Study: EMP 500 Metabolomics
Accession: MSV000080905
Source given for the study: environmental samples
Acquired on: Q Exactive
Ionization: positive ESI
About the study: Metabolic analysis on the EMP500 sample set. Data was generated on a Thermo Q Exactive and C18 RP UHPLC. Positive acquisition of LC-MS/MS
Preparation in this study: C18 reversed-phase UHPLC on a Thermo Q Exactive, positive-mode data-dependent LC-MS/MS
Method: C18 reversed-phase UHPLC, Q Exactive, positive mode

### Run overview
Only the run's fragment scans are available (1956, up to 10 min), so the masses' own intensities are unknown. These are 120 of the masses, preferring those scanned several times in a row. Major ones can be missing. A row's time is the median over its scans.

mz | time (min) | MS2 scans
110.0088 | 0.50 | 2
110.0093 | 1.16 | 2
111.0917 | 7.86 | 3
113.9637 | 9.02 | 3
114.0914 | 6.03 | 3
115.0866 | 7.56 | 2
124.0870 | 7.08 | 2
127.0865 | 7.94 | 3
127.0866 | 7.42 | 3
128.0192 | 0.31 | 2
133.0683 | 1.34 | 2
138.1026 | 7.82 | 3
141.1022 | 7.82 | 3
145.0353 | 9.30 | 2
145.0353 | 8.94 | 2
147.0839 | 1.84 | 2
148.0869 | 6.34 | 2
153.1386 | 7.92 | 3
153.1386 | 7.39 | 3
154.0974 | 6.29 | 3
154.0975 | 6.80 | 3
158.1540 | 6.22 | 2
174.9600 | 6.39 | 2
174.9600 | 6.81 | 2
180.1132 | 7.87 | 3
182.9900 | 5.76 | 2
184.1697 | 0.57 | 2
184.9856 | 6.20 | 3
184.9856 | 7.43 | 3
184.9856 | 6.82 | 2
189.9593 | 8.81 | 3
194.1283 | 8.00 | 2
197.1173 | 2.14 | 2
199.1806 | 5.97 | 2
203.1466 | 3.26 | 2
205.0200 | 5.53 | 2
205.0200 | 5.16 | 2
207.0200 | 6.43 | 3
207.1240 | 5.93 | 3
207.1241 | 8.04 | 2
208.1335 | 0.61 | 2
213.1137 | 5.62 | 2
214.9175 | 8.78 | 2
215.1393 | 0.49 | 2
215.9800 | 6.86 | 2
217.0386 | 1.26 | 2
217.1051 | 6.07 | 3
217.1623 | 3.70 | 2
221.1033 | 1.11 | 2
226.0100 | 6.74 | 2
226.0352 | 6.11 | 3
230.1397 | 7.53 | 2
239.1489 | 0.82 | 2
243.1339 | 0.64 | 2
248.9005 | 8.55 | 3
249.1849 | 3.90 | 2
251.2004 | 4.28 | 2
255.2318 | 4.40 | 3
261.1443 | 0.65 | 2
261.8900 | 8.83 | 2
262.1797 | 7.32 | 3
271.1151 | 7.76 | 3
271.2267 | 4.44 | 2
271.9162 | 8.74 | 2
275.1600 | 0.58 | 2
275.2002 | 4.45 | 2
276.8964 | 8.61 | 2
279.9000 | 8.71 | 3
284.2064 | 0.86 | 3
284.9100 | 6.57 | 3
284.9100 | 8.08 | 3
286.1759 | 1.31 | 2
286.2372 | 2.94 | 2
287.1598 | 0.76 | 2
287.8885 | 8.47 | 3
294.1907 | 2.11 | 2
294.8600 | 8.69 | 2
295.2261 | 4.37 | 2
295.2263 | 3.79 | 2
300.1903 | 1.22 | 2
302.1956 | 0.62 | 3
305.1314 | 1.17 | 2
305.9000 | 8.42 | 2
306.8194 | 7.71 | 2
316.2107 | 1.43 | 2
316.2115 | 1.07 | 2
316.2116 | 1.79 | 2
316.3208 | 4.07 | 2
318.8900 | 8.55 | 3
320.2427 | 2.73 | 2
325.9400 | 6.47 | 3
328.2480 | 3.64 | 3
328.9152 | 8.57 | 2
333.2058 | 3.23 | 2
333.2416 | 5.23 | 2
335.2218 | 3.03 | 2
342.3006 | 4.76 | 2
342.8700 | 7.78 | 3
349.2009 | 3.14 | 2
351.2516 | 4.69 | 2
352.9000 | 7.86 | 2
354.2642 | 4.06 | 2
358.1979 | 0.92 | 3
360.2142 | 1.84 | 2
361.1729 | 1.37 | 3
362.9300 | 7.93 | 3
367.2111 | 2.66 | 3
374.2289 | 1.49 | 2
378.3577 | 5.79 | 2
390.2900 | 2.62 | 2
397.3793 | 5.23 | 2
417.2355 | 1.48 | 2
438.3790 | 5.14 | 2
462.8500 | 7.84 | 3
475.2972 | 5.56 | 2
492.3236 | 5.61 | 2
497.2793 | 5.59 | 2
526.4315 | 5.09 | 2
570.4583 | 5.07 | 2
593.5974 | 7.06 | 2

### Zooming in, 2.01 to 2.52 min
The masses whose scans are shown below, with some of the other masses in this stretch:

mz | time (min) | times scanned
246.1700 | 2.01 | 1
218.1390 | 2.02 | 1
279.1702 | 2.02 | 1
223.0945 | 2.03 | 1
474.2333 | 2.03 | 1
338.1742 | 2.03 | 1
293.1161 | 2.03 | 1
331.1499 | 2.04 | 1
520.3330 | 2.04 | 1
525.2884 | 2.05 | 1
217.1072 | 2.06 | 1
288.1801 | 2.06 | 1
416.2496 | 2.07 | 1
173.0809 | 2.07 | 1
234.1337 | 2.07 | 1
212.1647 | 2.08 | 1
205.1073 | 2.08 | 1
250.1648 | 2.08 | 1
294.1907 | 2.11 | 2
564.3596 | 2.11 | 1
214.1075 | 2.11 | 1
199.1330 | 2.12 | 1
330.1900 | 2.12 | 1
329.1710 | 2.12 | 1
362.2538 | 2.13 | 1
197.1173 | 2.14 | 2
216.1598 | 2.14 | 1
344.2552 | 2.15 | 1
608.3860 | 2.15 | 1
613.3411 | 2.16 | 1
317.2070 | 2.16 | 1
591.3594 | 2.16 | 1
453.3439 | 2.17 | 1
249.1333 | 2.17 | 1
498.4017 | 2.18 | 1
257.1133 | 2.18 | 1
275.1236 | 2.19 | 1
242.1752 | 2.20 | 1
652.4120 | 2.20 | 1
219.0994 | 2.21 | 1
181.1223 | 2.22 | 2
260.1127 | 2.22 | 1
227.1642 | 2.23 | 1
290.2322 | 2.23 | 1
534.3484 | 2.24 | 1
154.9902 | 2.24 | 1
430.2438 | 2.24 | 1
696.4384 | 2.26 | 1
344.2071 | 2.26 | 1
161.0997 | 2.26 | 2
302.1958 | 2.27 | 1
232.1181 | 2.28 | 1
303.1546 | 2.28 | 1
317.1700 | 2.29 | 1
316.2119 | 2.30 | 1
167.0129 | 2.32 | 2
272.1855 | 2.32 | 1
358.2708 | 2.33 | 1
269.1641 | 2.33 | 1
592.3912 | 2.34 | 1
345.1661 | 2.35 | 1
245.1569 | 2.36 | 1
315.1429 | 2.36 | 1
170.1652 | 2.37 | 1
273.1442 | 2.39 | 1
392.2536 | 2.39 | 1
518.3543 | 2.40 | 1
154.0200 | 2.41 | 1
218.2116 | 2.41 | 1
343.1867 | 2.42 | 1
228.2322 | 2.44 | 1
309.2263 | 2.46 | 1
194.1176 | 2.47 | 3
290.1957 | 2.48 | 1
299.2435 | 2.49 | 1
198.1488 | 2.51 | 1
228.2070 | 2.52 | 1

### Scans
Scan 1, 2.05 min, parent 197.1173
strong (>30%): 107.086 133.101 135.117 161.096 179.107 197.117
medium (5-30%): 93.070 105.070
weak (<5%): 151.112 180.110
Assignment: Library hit: Loliolide; C11H16O3; [M+H]+; CC1(C)CC(O)CC2(C)OC(=O)C=C12. No standard was run, so an isomer is possible. (Organoheterocyclic compounds > Benzofurans).
Fragment ions:
m/z 197.117 precursor
m/z 179.107 C11H15O2+ loss of H2O
m/z 161.096 C11H13O+ loss of 2 H2O
m/z 151.112 C10H15O+ loss of CH2O2
m/z 135.117 C10H15+ loss of CH2O3
m/z 133.101 C10H13+ loss of CH2O2 + H2O
m/z 107.086 C8H11+ loss of C3H6O3
m/z 105.070 C8H9+ loss of C3H8O3
m/z 93.070 C7H9+

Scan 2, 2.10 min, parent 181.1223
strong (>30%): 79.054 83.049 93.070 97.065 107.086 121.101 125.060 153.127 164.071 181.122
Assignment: Ion C11H17O2+, likely [M+H]+ of C11H16O2; structure open.
Fragment ions:
m/z 181.122 precursor
m/z 153.127 C10H17O+ loss of CO
m/z 125.060 C7H9O2+ loss of C4H8
m/z 121.101 C9H13+ loss of C2H4O2
m/z 107.086 C8H11+ loss of C3H6O2
m/z 97.065 C6H9O+ loss of C5H8O
m/z 93.070 C7H9+ loss of C4H8O2
m/z 83.049 C5H7O+ loss of C6H10O
m/z 79.054 C6H7+
Chance of each structure for C11H16O2 [M+H]+:
7% 4-(4-methylpent-3-enyl)-2,3-dihydropyran-6-one, CC(C)=CCCC1=CC(=O)OCC1
5% 3-oxo-2-[(Z)-pent-2-enyl]cyclopentane-1-carbaldehyde, CCC=CCC1C(=O)CCC1C=O
5% Dihydroactinidiolide, CC1(C)CCCC2(C)OC(=O)C=C12
83% not listed

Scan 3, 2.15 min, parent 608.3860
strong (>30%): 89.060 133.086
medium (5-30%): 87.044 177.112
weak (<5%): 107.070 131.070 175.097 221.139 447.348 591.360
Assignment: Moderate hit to HO-PEG13-OH, OCCOCCOCCOCCOCCOCCOCCOCCOCCOCCOCCOCCOCCO; C26H54O14 as [M+NH4]+. The formula is firmer than the structure.
Fragment ions:
m/z 221.139 C10H21O5+
m/z 177.112 C8H17O4+
m/z 133.086 C6H13O3+
m/z 89.060 C4H9O2+
m/z 87.044 C4H7O2+

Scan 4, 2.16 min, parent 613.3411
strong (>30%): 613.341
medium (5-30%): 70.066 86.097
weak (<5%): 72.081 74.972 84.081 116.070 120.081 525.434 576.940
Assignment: Appears at about the same time as scan 3, and the two masses fit one molecule, C26H54O14, as [M+NH4]+ there and [M+Na]+ here. From this scan alone: Low-mass fragments fit 120.081 C8H10N+, 86.097 C5H12N+, 84.081 C5H10N+, 72.081 C4H10N+, 70.066 C4H8N+. Often a marker: 120.081 (phenylalanine immonium), 86.097 (leucine or isoleucine immonium), 84.081 (lysine or pipecolate immonium); isomers are possible. No confident formula. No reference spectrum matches.

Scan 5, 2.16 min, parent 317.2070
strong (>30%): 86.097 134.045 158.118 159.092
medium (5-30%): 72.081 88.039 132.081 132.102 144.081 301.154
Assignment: Ion C15H29N2O5+, likely [M+H]+ of C15H28N2O5; structure open.
Fragment ions:
m/z 159.092 C10H11N2+
m/z 158.118 C8H16NO2+
m/z 144.081 C10H10N+
m/z 134.045 C4H8NO4+
m/z 132.102 C6H14NO2+
m/z 132.081 C9H10N+
m/z 88.039 C3H6NO2+
m/z 86.097 C5H12N+
m/z 72.081 C4H10N+

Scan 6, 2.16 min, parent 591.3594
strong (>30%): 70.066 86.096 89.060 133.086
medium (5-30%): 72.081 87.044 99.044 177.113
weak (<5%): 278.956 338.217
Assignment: Elutes with scan 3, and the two masses fit one molecule, C26H54O14, as [M+NH4]+ there and [M+H]+ here. Going by this scan only: Low-mass fragments fit 89.060 C4H9O2+, 87.044 C4H7O2+, 86.096 C5H12N+, 72.081 C4H10N+, 70.066 C4H8N+. Often a marker: 89.060 (polyethylene glycol unit), 86.096 (leucine or isoleucine immonium), 70.066 (proline immonium); isomers are possible. No confident formula. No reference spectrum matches.

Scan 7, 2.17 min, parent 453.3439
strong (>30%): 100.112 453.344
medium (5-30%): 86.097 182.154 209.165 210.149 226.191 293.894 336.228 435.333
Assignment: The ion is C24H45N4O4+. Likely class: Lactams.
Fragment ions:
m/z 453.344 precursor
m/z 435.333 C24H43N4O3+ loss of H2O
m/z 336.228 C18H30N3O3+
m/z 226.191 C12H24N3O+
m/z 210.149 C12H20NO2+
m/z 209.165 C12H21N2O+
m/z 182.154 C11H20NO+
m/z 100.112 C6H14N+
m/z 86.097 C5H12N+

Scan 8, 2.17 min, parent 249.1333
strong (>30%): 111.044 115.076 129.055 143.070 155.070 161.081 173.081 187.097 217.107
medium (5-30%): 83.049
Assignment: Ion C11H21O6+, likely [M+H]+ of C11H20O6; structure open.
Fragment ions:
m/z 217.107 C10H17O5+ loss of CH4O
m/z 187.097 C9H15O4+ loss of C2H6O2
m/z 173.081 C8H13O4+ loss of C3H8O2
m/z 161.081 C7H13O4+ loss of C4H8O2
m/z 155.070 C8H11O3+
m/z 143.070 C7H11O3+
m/z 129.055 C6H9O3+
m/z 115.076 C6H11O2+
m/z 111.044 C6H7O2+
m/z 83.049 C5H7O+
Chance of each structure for C11H20O6 [M+H]+:
13% 6-O-[2-(2-hydroxyethoxy)ethyl] 1-O-methyl hexanedioate, COC(=O)CCCCC(=O)OCCOCCO (in silico)
4% O=C(O)CCCCCC(=O)OCCOCCO (in silico)
83% not listed

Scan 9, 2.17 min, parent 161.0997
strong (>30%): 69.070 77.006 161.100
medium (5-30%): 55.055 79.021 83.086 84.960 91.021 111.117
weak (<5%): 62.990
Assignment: Ion C8H17OS+, likely [M+H]+ of C8H16OS; structure open.
Fragment ions:
m/z 161.100 precursor
m/z 111.117 C8H15+ loss of H2OS
m/z 91.021 C3H7OS+ loss of C5H10
m/z 83.086 C6H11+ loss of C2H6OS
m/z 79.021 C2H7OS+ loss of C6H10
m/z 77.006 C2H5OS+ loss of C6H12
m/z 69.070 C5H9+ loss of C3H8OS
m/z 62.990 CH3OS+ loss of C7H14
m/z 55.055 C4H7+
Chance of each structure for C8H16OS [M+H]+:
22% 1-sulfinyloctane, CCCCCCCC=S=O
4% 3-butyl-1-oxido-2,3,4,5-tetrahydrothiophen-1-ium, CCCCC1CC[S+]([O-])C1
4% 2,4,6-trimethylthiane 1-oxide, CC1CC(C)S(=O)C(C)C1
70% not listed

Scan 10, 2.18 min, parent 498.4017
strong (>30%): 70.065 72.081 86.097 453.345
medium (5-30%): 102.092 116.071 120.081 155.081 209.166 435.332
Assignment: Precursor loses C2H7N to 453.345. Low-mass fragments fit 120.081 C8H10N+, 116.071 C5H10NO2+, 86.097 C5H12N+, 72.081 C4H10N+, 70.065 C4H8N+. Often a marker: 120.081 (phenylalanine immonium), 86.097 (leucine or isoleucine immonium), 70.065 (proline immonium); isomers are possible. No confident formula. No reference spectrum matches.

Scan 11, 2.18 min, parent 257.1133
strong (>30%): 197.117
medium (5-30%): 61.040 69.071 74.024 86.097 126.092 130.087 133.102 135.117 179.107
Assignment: Best ion formula, uncertain: C11H17N2O5+. Another ion of the same compound would help confirm this.

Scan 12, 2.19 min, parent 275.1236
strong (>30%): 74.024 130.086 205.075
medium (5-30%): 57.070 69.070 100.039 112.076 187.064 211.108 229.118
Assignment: Ion C11H19N2O6+, likely [M+H]+ of C11H18N2O6; structure open. Likely class: Carboxylic acids and derivatives.
Fragment ions:
m/z 229.118 C10H17N2O4+ loss of CH2O2
m/z 211.108 C10H15N2O3+ loss of CH2O2 + H2O
m/z 205.075 C11H11NO3+•
m/z 187.064 C11H9NO2+•
m/z 130.086 C6H12NO2+
m/z 112.076 C6H10NO+
m/z 100.039 C4H6NO2+
m/z 74.024 C2H4NO2+
m/z 69.070 C5H9+
m/z 57.070 C4H9+

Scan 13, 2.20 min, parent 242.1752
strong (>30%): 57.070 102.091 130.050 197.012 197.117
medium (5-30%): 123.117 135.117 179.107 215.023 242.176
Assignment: Best ion formula, uncertain: C13H24NO3+.
Fragment ions:
m/z 242.176 precursor
m/z 197.117 C11H17O3+ loss of C2H7N
m/z 179.107 C11H15O2+
m/z 135.117 C10H15+
m/z 123.117 C9H15+
m/z 57.070 C4H9+

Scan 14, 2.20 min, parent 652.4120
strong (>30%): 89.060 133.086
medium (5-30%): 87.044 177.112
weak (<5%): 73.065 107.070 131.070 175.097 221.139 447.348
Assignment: Level 3: C28H58O15 | [M+NH4]+ | HO-PEG14-OH or isomer | OCCOCCOCCOCCOCCOCCOCCOCCOCCOCCOCCOCCOCCOCCO.
Fragment ions:
m/z 221.139 C10H21O5+
m/z 177.112 C8H17O4+
m/z 175.097 C8H15O4+
m/z 133.086 C6H13O3+
m/z 131.070 C6H11O3+
m/z 89.060 C4H9O2+
m/z 87.044 C4H7O2+
m/z 73.065 C4H9O+

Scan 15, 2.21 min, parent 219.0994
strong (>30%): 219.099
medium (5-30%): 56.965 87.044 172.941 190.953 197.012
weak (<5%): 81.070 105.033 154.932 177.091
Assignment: Elutes with scan 1, and together they fit one molecule, C11H16O3, as [M+H]+ there and [M+Na]+ here. Going by this scan only: Low-mass fragments fit 87.044 C4H7O2+, 81.070 C6H9+. No confident formula. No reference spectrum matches.

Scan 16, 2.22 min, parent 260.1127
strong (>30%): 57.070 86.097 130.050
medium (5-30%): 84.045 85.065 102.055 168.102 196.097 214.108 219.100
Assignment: Ion C11H18NO6+, likely [M+H]+ of C11H17NO6; structure open. Likely class: Carboxylic acids and derivatives.
Fragment ions:
m/z 214.108 C10H16NO4+ loss of CH2O2
m/z 196.097 C10H14NO3+ loss of CH2O2 + H2O
m/z 168.102 C9H14NO2+ loss of C2H4O4
m/z 130.050 C5H8NO3+
m/z 102.055 C4H8NO2+
m/z 86.097 C5H12N+
m/z 85.065 C5H9O+
m/z 84.045 C4H6NO+
m/z 57.070 C4H9+
Chance of each structure for C11H17NO6 [M+H]+:
7% CC(C)CC(NC(=O)C(=O)CCC(=O)O)C(=O)O (in silico)
4% CCC(C)C(NC(=O)C(=O)CCC(=O)O)C(=O)O (in silico)
89% not listed

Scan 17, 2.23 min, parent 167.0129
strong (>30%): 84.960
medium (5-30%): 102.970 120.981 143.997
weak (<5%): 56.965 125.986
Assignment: Reads as inorganic or metal-containing ion.

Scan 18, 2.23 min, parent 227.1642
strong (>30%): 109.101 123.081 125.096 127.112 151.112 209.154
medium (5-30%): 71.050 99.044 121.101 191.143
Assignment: The ion is C13H23O3+.
Fragment ions:
m/z 209.154 C13H21O2+ loss of H2O
m/z 191.143 C13H19O+ loss of 2 H2O
m/z 151.112 C10H15O+ loss of C3H8O2
m/z 127.112 C8H15O+
m/z 125.096 C8H13O+
m/z 123.081 C8H11O+
m/z 121.101 C9H13+
m/z 109.101 C8H13+
m/z 99.044 C5H7O2+
m/z 71.050 C4H7O+

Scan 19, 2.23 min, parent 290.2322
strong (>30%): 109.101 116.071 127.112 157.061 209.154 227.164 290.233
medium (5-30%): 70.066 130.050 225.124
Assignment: The ion is C15H32NO4+. This scan alone may not settle the call.
Fragment ions:
m/z 290.233 precursor
m/z 227.164 C13H23O3+
m/z 209.154 C13H21O2+
m/z 127.112 C8H15O+
m/z 109.101 C8H13+

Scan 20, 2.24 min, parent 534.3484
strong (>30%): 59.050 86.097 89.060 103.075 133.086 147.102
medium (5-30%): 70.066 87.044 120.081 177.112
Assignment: The ion is C23H52NO12+. Likely class: Organooxygen compounds.
Fragment ions:
m/z 177.112 C8H17O4+
m/z 147.102 C7H15O3+
m/z 133.086 C6H13O3+
m/z 103.075 C5H11O2+
m/z 89.060 C4H9O2+
m/z 87.044 C4H7O2+
m/z 59.050 C3H7O+

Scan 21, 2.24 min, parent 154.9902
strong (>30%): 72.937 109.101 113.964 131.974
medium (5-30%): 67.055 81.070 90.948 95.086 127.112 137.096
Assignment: Probably not a sample metabolite as such: iron adduct ion, FeC4H7N2O+.

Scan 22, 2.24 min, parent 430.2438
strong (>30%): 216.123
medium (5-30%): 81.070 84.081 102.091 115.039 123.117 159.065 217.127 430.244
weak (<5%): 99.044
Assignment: [M+H]+ of C21H35NO8, probably COC(=O)CCC(=O)OCCN1C(C)(C)CC(OC(=O)CCC(=O)OC)CC1(C)C. Likely class: Carboxylic acids and derivatives.
Fragment ions:
m/z 430.244 precursor
m/z 216.123 C10H18NO4+
m/z 159.065 C7H11O4+ (piece *CCOC(=O)CCC(=O)OC)
m/z 123.117 C9H15+
m/z 115.039 C5H7O3+ (piece *C(=O)CCC(=O)OC)
m/z 102.091 C5H12NO+
m/z 99.044 C5H7O2+
m/z 84.081 C5H10N+ tetrahydropyridinium (piperidine type)
m/z 81.070 C6H9+
Chance of each structure for C21H35NO8 [M+H]+:
78% COC(=O)CCC(=O)OCCN1C(C)(C)CC(OC(=O)CCC(=O)OC)CC1(C)C
22% not listed

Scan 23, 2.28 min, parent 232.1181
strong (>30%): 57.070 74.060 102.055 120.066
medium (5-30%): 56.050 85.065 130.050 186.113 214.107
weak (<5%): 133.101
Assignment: Ion C10H18NO5+, likely [M+H]+ of C10H17NO5; structure open. Likely class: Carboxylic acids and derivatives.
Fragment ions:
m/z 214.107 C10H16NO4+ loss of H2O
m/z 186.113 C9H16NO3+ loss of CH2O2
m/z 130.050 C5H8NO3+
m/z 120.066 C4H10NO3+
m/z 102.055 C4H8NO2+
m/z 85.065 C5H9O+
m/z 74.060 C3H8NO+
m/z 57.070 C4H9+
m/z 56.050 C3H6N+
Chance of each structure for C10H17NO5 [M+H]+:
8% CCC(C)C(=O)C(=O)NC(C(=O)O)C(C)O (in silico)
7% CC(C)CC(=O)C(=O)NC(C(=O)O)C(C)O (in silico)
7% 4-hydroxy-2-(2-oxohexanoylamino)butanoic acid, CCCCC(=O)C(=O)NC(CCO)C(=O)O
5% 2-amino-3-(3-methyl-2-oxopentanoyl)oxybutanoic acid, CCC(C)C(=O)C(=O)OC(C)C(N)C(=O)O
73% not listed

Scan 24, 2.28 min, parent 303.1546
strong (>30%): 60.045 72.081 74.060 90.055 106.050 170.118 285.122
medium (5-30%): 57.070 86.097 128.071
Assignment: Ion C13H23N2O6+, likely [M+H]+ of C13H22N2O6; structure open. Likely class: Carboxylic acids and derivatives.
Fragment ions:
m/z 285.122 C13H19NO6+•
m/z 170.118 C9H16NO2+
m/z 128.071 C6H10NO2+
m/z 106.050 C3H8NO3+
m/z 90.055 C3H8NO2+
m/z 86.097 C5H12N+
m/z 74.060 C3H8NO+
m/z 72.081 C4H10N+
m/z 60.045 C2H6NO+
m/z 57.070 C4H9+

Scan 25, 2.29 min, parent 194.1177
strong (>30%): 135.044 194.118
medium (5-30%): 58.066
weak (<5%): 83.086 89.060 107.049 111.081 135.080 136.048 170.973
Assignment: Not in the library, but it fragments like Dimoxamine (CCC(N)Cc1cc(OC)c(C)cc1OC) offset by -30.0470 = -C2H6. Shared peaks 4, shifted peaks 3. Likely C11H15NO2, observed as [M+H]+. The scaffold is a hypothesis.
Fragment ions:
m/z 194.118 precursor
m/z 135.080 C9H11O+ loss of C2H5NO
m/z 135.044 C8H7O2+ loss of C3H9N
m/z 107.049 C7H7O+ loss of C4H9NO

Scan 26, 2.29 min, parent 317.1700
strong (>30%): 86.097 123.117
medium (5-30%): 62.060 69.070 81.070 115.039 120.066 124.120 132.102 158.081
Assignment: Best ion formula, uncertain: C14H25N2O6+. Likely class: Carboxylic acids and derivatives.
Fragment ions:
m/z 158.081 C7H12NO3+
m/z 132.102 C6H14NO2+
m/z 123.117 C9H15+
m/z 120.066 C4H10NO3+
m/z 115.039 C5H7O3+
m/z 86.097 C5H12N+
m/z 81.070 C6H9+
m/z 69.070 C5H9+
m/z 62.060 C2H8NO+
Chance of each structure for C14H24N2O6 [M+H]+:
10% CC(C)CC(NC(=O)C(=O)NC(CC(C)C)C(=O)O)C(=O)O
90% not listed

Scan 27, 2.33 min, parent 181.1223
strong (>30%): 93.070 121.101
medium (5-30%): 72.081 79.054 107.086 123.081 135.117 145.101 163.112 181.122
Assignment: The ion is C11H17O2+.
Fragment ions:
m/z 181.122 precursor
m/z 163.112 C11H15O+ loss of H2O
m/z 145.101 C11H13+ loss of 2 H2O
m/z 135.117 C10H15+ loss of CH2O2
m/z 123.081 C8H11O+ loss of C3H6O
m/z 121.101 C9H13+ loss of C2H4O2
m/z 107.086 C8H11+ loss of C3H6O2
m/z 93.070 C7H9+ loss of C4H8O2
m/z 79.054 C6H7+

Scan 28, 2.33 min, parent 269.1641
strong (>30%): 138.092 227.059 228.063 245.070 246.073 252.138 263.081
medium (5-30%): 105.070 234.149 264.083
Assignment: Best ion formula, uncertain: C17H21N2O+. Some main peaks are unassigned, so the spectrum may be mixed.

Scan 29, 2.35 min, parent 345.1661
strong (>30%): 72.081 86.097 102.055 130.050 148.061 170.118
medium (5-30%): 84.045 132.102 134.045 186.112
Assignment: Best ion formula, uncertain: C15H25N2O7+. Likely class: Carboxylic acids and derivatives.
Fragment ions:
m/z 186.112 C9H16NO3+
m/z 170.118 C9H16NO2+
m/z 148.061 C5H10NO4+
m/z 134.045 C4H8NO4+
m/z 132.102 C6H14NO2+
m/z 130.050 C5H8NO3+
m/z 102.055 C4H8NO2+
m/z 86.097 C5H12N+
m/z 84.045 C4H6NO+
m/z 72.081 C4H10N+

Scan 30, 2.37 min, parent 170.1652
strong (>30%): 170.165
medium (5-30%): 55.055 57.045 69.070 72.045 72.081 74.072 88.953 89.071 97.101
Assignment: Ion C9H20N3+, likely [M+H]+ of C9H19N3; structure open. Likely class: Organonitrogen compounds.
Fragment ions:
m/z 170.165 precursor
m/z 97.101 C7H13+ loss of C2H7N3
m/z 72.081 C4H10N+ loss of C5H10N2
m/z 69.070 C5H9+
m/z 57.045 C2H5N2+
m/z 55.055 C4H7+

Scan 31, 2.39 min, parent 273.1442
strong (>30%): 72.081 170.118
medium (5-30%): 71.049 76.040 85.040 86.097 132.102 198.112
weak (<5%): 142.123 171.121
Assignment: Ion C12H21N2O5+, likely [M+H]+ of C12H20N2O5; structure open. Likely class: Carboxylic acids and derivatives.
Fragment ions:
m/z 198.112 C10H16NO3+ loss of C2H5NO2
m/z 170.118 C9H16NO2+
m/z 142.123 C8H16NO+
m/z 132.102 C6H14NO2+
m/z 86.097 C5H12N+
m/z 85.040 C3H5N2O+
m/z 76.040 C2H6NO2+
m/z 72.081 C4H10N+
m/z 71.049 C4H7O+

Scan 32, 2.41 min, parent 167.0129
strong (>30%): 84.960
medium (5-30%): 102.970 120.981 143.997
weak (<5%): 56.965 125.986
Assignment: Reads as inorganic or metal-containing ion.

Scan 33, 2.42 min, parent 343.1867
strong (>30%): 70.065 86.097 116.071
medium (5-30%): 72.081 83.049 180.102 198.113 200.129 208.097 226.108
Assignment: Ion C16H27N2O6+, likely [M+H]+ of C16H26N2O6; structure open. Likely class: Carboxylic acids and derivatives.
Fragment ions:
m/z 226.108 C11H16NO4+
m/z 208.097 C11H14NO3+
m/z 200.129 C10H18NO3+
m/z 198.113 C10H16NO3+
m/z 180.102 C10H14NO2+
m/z 116.071 C5H10NO2+
m/z 86.097 C5H12N+
m/z 83.049 C5H7O+
m/z 72.081 C4H10N+
m/z 70.065 C4H8N+

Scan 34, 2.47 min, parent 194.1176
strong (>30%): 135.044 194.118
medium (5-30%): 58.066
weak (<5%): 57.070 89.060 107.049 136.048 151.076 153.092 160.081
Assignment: Ion C11H16NO2+, likely [M]+ of C11H16NO2; structure open.
Fragment ions:
m/z 194.118 precursor
m/z 151.076 C9H11O2+ loss of C2H5N
m/z 135.044 C8H7O2+ loss of C3H9N
m/z 107.049 C7H7O+ loss of C4H9NO
m/z 58.066 C3H8N+
Chance of each structure for C11H16NO2 [M]+:
57% (4-carboxyphenyl)methyl-trimethylazanium, C[N+](C)(C)Cc1ccc(C(=O)O)cc1
6% (3-carboxyphenyl)methyl-trimethylazanium, C[N+](C)(C)Cc1cccc(C(=O)O)c1
37% not listed

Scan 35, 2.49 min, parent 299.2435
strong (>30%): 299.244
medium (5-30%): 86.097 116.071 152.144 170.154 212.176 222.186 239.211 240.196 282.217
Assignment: Ion C15H31N4O2+, likely [M+H]+ of C15H30N4O2; structure open.
Fragment ions:
m/z 299.244 precursor
m/z 282.217 C15H28N3O2+ loss of NH3
m/z 240.196 C14H26NO2+ loss of CH5N3
m/z 239.211 C14H27N2O+ loss of CH4N2O
m/z 222.186 C14H24NO+ loss of CH7N3O
m/z 212.176 C11H22N3O+ loss of C4H9NO
m/z 170.154 C10H20NO+
m/z 152.144 C10H18N+
m/z 116.071 C5H10NO2+
m/z 86.097 C5H12N+

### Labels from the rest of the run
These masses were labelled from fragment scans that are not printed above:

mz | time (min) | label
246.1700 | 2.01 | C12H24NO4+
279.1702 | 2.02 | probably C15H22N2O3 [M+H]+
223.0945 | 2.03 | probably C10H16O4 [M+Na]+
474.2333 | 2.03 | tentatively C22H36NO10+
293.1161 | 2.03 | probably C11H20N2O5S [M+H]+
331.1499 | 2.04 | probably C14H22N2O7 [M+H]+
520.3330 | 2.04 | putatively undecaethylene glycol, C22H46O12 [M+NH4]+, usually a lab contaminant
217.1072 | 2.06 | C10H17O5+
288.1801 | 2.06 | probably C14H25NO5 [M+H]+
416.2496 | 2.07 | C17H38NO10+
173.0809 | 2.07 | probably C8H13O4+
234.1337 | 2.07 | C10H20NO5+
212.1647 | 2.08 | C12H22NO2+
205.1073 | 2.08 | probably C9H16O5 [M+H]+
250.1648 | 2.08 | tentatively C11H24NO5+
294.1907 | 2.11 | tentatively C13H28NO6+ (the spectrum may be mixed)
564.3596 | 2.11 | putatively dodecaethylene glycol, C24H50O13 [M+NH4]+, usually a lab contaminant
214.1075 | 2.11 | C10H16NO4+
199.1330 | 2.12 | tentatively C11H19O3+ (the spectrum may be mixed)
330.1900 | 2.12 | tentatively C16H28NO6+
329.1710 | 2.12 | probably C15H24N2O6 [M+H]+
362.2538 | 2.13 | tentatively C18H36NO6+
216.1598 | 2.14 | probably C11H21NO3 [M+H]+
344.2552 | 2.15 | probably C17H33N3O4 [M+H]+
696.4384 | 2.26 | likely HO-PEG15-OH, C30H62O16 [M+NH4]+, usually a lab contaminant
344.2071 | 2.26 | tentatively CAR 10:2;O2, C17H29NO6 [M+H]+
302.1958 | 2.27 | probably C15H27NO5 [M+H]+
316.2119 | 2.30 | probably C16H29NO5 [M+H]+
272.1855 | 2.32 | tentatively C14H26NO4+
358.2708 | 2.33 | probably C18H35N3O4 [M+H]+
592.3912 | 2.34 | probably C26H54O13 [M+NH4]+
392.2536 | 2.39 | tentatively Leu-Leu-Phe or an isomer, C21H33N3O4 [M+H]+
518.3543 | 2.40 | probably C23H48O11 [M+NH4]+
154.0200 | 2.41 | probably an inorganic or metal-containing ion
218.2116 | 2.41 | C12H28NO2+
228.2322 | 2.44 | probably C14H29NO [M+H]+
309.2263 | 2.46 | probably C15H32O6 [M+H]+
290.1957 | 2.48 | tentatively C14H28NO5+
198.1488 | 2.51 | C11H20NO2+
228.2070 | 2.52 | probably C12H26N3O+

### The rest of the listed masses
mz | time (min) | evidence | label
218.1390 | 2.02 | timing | probably [M+NH4]+ of the molecule that gives 223.0945 (C10H16O4)
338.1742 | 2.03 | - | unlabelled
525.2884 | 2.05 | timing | probably [M+Na]+ of the molecule that gives 520.3330 (putatively undecaethylene glycol), usually a lab contaminant
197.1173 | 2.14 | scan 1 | putatively Loliolide, C11H16O3 [M+H]+
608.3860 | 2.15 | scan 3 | tentatively HO-PEG13-OH or an isomer, C26H54O14 [M+NH4]+, usually a lab contaminant
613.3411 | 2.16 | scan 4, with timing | probably [M+Na]+ of the molecule that gives 608.3860 (tentatively HO-PEG13-OH or an isomer), usually a lab contaminant
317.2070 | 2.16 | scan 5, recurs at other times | probably C15H28N2O5 [M+H]+ (perhaps background, or a peak's tail)
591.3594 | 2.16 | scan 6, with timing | probably [M+H]+ of the molecule that gives 608.3860 (tentatively HO-PEG13-OH or an isomer), usually a lab contaminant
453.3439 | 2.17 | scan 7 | C24H45N4O4+
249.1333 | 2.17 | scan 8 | probably C11H20O6 [M+H]+
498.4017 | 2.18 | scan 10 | unlabelled
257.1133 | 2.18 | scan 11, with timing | probably [M+H-H2O]+ of the molecule that gives 275.1236 (C11H18N2O6)
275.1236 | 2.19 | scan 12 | probably C11H18N2O6 [M+H]+
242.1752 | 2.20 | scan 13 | tentatively C13H24NO3+
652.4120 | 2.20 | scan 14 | tentatively HO-PEG14-OH or an isomer, C28H58O15 [M+NH4]+, usually a lab contaminant
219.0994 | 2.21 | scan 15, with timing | probably [M+Na]+ of the molecule that gives 197.1173 (putatively Loliolide)
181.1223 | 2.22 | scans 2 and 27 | probably C11H16O2 [M+H]+
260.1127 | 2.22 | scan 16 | probably C11H17NO6 [M+H]+
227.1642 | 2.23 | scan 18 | C13H23O3+
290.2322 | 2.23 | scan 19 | probably C15H32NO4+
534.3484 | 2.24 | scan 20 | C23H52NO12+
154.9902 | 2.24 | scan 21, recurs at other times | probably an iron adduct ion (perhaps background, or a peak's tail)
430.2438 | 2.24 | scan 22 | likely COC(=O)CCC(=O)OCCN1C(C)(C)CC(OC(=O)CCC(=O)OC)CC1(C)C, C21H35NO8 [M+H]+, usually a lab contaminant
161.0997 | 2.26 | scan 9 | probably C8H16OS [M+H]+
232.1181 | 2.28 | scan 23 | probably C10H17NO5 [M+H]+
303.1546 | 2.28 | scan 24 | probably C13H22N2O6 [M+H]+
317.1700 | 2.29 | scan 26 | tentatively C14H25N2O6+
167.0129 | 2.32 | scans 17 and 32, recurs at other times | probably an inorganic or metal-containing ion (perhaps background, or a peak's tail)
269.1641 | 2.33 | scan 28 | tentatively C17H21N2O+ (the spectrum may be mixed)
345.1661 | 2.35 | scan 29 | tentatively C15H25N2O7+
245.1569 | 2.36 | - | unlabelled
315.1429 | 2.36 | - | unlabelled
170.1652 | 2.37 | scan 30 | probably C9H19N3 [M+H]+
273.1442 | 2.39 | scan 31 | probably C12H20N2O5 [M+H]+
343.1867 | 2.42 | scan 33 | probably C16H26N2O6 [M+H]+
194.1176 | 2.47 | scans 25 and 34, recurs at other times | probably C11H15NO2 [M+H]+ (perhaps background, or a peak's tail)
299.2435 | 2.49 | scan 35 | probably C15H30N4O2 [M+H]+

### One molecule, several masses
- At 2.03 min, 2 masses probably come from one molecule, C10H16O4: 223.0945 [M+Na]+ and 218.1390 [M+NH4]+.
- At 2.04 min, 2 masses probably come from one molecule, putatively undecaethylene glycol (C22H46O12), usually a lab contaminant: 520.3330 [M+NH4]+ and 525.2884 [M+Na]+.
- At 2.14 min, 2 masses probably come from one molecule, putatively Loliolide (C11H16O3): 197.1173 [M+H]+ and 219.0994 [M+Na]+.
- At 2.15 min, 3 masses probably come from one molecule, tentatively HO-PEG13-OH or an isomer (C26H54O14), usually a lab contaminant: 608.3860 [M+NH4]+, 591.3594 [M+H]+ and 613.3411 [M+Na]+.
- At 2.19 min, 2 masses probably come from one molecule, C11H18N2O6: 275.1236 [M+H]+ and 257.1133 [M+H-H2O]+.